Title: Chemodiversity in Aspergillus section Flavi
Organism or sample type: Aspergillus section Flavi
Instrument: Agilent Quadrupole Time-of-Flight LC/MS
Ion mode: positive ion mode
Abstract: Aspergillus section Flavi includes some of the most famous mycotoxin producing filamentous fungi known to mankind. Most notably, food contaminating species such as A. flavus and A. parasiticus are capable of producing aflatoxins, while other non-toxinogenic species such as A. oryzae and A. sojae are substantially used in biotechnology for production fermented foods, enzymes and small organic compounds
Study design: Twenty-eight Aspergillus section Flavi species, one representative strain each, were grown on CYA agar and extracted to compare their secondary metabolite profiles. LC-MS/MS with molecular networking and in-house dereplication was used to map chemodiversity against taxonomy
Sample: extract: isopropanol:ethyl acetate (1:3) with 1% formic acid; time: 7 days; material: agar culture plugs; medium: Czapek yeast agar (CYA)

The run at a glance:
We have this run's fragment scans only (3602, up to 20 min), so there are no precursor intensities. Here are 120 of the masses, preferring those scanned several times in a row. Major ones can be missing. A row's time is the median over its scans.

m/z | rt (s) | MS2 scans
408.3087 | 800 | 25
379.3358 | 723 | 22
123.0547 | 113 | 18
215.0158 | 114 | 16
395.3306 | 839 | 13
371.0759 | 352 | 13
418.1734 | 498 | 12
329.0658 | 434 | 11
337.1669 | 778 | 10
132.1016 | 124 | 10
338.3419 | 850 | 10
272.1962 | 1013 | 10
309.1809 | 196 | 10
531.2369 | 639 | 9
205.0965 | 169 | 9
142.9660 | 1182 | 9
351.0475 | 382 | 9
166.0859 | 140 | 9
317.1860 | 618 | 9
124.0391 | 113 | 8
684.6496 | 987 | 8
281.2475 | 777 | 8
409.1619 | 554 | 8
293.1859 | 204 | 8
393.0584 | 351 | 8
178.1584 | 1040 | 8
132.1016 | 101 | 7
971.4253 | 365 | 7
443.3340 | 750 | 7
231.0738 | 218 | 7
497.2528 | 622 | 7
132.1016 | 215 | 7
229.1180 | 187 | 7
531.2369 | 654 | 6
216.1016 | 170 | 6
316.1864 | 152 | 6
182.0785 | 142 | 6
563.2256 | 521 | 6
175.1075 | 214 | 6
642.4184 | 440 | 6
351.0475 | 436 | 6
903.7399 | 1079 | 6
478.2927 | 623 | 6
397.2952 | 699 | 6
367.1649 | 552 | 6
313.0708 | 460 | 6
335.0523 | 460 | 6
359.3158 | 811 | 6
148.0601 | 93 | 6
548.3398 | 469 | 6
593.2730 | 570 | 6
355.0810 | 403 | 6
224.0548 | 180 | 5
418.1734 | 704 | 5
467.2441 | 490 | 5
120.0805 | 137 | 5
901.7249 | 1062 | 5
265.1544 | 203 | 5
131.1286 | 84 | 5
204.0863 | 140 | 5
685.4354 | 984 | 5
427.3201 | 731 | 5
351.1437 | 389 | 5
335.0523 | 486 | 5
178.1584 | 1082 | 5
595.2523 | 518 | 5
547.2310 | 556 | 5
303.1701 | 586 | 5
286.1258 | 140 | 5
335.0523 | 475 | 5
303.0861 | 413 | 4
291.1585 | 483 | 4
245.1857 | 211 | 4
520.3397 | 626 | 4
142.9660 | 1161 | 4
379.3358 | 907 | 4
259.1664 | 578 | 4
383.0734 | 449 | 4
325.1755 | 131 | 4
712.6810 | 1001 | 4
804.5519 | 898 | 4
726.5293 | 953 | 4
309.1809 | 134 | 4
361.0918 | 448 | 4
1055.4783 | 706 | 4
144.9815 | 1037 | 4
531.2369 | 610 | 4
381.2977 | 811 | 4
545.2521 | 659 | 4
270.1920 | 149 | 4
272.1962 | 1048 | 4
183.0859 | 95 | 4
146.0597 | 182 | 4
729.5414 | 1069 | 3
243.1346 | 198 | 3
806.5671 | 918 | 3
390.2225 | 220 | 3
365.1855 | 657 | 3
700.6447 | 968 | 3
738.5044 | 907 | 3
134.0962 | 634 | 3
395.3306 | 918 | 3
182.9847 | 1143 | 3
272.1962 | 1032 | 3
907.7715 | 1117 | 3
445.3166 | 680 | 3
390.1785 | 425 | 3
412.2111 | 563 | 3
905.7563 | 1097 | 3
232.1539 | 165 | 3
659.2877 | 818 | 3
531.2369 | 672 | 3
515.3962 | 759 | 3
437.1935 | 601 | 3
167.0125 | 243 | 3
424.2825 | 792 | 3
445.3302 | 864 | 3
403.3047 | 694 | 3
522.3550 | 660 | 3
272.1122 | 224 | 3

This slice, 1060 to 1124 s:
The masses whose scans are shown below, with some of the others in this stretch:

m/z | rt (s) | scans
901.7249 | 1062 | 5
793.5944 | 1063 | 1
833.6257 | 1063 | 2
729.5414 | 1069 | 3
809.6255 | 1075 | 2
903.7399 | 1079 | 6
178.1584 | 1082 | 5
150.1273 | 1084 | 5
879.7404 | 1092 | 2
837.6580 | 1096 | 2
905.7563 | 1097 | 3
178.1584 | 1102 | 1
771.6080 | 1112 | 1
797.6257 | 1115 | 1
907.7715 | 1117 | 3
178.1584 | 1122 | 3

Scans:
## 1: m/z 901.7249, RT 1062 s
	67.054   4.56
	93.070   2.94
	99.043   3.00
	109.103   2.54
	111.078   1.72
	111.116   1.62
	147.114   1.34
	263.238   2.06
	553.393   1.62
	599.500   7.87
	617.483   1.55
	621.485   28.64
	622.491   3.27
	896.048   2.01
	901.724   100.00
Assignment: Ion C57H98NaO6+, likely [M+Na]+ of C57H98O6; structure open. Estimated probability 0.76.
Peak assignments:
- 67.054: C5H7+
- 93.070: C7H9+
- 99.043: C5H7O2+
- 111.078: C5H12NaO+
- 111.116: C8H15+
- 901.724: C57H98NaO6+ (precursor)

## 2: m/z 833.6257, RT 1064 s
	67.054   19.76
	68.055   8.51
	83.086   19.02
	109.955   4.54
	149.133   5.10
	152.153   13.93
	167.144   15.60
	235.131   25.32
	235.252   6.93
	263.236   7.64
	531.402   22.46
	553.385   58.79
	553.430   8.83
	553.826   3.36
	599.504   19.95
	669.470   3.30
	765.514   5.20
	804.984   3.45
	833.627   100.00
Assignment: Best ion formula, uncertain: C51H86NaO7+. A better scan would help confirm this. Estimated probability 0.71.
Peak assignments:
- 67.054: C5H7+
- 83.086: C6H11+
- 167.144: C11H19O+
- 235.131: C12H20NaO3+
- 263.236: C18H31O+
- 599.504: C39H67O4+
- 833.627: C51H86NaO7+ (precursor)
Chance of each structure for C51H86O7 [M+Na]+:
- CCC=CCC1C(O)CCC1CC(=O)OCC(COC(=O)CCCCCCCC=CCC=CCCCCC)OC(=O)CCCCCCCC=CCC=CCCCCC (0.16)
- CCC=CCC1C(O)CCC1CC(=O)OC(COC(=O)CCCCCCCC=CCC=CCCCCC)COC(=O)CCCCCCCC=CCC=CCCCCC (0.06)
- none of these (0.78)

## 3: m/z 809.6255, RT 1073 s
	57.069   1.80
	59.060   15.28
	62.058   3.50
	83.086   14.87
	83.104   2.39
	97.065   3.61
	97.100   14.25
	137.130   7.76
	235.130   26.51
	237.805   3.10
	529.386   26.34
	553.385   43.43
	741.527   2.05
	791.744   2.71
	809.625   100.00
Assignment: By mass alone: 97.065 C6H9O+, 83.086 C6H11+, 59.060 C2H7N2+. Formula: undetermined. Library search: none.

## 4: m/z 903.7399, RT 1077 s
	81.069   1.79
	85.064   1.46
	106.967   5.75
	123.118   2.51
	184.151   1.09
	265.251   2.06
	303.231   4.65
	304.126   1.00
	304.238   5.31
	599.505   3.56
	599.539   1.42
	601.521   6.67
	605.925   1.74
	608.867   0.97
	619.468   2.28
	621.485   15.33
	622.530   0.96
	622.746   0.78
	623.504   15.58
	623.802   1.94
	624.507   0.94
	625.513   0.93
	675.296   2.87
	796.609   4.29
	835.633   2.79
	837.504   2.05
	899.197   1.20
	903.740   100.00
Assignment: Best ion formula, uncertain: C59H99O6+. Estimated probability 0.58.
Peak assignments:
- 81.069: C6H9+
- 85.064: C5H9O+
- 265.251: C18H33O+
- 303.231: C20H31O2+
- 304.238: C20H32O2+•
- 599.505: C39H67O4+
- 599.539: C40H71O3+
- 619.468: C41H63O4+
- 621.485: C41H65O4+
- 623.504: C41H67O4+
- 903.740: C59H99O6+ (precursor)

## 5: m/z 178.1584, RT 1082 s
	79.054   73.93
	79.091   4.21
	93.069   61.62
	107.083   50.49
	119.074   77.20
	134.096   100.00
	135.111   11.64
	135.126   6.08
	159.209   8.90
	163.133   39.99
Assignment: Ion C12H20N+, likely [M+H]+ of C12H19N; structure open. Estimated probability 0.86.
Peak assignments:
- 79.054: C6H7+ (C6H13N lost)
- 93.069: C7H9+ (C5H11N lost)
- 134.096: C9H12N+ (C3H8 lost)
Chance of each structure for C12H19N [M+H]+:
- 1'-methylspiro[adamantane-2,2'-aziridine], CN1CC12C1CC3CC(C1)CC2C3 (0.10)
- 4-azatetracyclo[6.3.1.16,10.01,5]tridecane, C1CC23CC4CC(CC(C4)C2N1)C3 (0.04)
- 3-azatetracyclo[6.3.1.16,10.01,5]tridecane, C1C2CC3CC1CC1(CNCC31)C2 (0.04)
- none of these (0.82)

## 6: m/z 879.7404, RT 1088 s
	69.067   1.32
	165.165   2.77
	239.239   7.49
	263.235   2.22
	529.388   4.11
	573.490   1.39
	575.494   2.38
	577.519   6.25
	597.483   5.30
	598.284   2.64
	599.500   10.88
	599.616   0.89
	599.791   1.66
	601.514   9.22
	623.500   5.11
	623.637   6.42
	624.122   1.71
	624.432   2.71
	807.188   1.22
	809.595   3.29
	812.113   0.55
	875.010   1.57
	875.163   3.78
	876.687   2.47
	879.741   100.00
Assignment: Best ion formula, uncertain: C57H99O6+. Estimated probability 0.57.
Peak assignments:
- 263.235: C18H31O+
- 529.388: C33H53O5+
- 577.519: C37H69O4+
- 597.483: C39H65O4+
- 599.500: C39H67O4+
- 601.514: C39H69O4+
- 623.500: C41H67O4+
- 879.741: C57H99O6+ (precursor)

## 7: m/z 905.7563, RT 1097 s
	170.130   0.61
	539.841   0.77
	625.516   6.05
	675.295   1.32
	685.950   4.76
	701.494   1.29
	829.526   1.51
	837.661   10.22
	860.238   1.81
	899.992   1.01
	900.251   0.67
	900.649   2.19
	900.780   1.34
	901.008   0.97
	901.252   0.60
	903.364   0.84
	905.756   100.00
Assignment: Best ion formula, uncertain: C59H101O6+. A better scan would help confirm this.

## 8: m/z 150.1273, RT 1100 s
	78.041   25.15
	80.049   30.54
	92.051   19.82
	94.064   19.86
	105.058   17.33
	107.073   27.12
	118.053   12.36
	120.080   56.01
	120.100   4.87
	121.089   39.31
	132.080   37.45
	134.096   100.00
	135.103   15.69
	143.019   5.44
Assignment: The ion is C10H16N+. Estimated probability 0.98.
Peak assignments:
- 80.049: C5H6N+ (C5H10 lost)
- 94.064: C6H8N+ (C4H8 lost)
- 107.073: C7H9N+•
- 120.080: C8H10N+ (C2H6 lost)
- 121.089: C8H11N+•
- 134.096: C9H12N+ (CH4 lost)

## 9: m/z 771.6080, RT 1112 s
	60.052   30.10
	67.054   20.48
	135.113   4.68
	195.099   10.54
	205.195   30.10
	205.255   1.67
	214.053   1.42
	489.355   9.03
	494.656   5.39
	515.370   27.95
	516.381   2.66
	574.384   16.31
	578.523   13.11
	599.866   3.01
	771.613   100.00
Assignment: Best ion formula, uncertain: C46H84NaO7+. Estimated probability 0.86. Class: Glycerolipids. A better scan would help confirm this.
Peak assignments:
- 67.054: C5H7+
- 195.099: C9H16NaO3+
- 205.195: C15H25+
- 515.370: C30H52NaO5+
- 574.384: C32H55NaO7+•
- 771.613: C46H84NaO7+ (precursor)

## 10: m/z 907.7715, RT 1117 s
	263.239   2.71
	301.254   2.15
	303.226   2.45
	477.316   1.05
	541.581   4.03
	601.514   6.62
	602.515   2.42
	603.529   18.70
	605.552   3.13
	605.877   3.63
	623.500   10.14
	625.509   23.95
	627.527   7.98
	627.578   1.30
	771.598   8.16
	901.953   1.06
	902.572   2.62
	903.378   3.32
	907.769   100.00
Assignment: Best ion formula, uncertain: C59H103O6+.

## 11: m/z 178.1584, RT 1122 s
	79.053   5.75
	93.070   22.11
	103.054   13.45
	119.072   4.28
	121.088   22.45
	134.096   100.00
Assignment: Ion C12H20N+, likely [M+H]+ of C12H19N; structure open. Estimated probability 0.83.
Peak assignments:
- 79.053: C6H7+ (C6H13N lost)
- 93.070: C7H9+ (C5H11N lost)
- 121.088: C8H11N+•
- 134.096: C9H12N+ (C3H8 lost)

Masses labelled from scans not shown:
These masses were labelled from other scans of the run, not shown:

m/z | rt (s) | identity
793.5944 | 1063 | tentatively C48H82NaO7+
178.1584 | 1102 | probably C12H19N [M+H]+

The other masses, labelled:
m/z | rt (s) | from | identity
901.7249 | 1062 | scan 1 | probably C57H98O6 [M+Na]+
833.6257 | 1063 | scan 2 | tentatively C51H86NaO7+
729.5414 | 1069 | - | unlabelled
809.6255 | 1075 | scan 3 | unlabelled
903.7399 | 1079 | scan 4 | tentatively C59H99O6+
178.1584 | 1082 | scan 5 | probably C12H19N [M+H]+
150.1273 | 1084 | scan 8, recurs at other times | C10H16N+ (perhaps background, or a peak's tail)
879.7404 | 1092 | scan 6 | tentatively C57H99O6+
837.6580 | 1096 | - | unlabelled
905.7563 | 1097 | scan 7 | tentatively C59H101O6+
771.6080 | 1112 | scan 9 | tentatively C46H84NaO7+
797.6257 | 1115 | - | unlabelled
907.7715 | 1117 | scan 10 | tentatively C59H103O6+
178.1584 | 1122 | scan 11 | probably C12H19N [M+H]+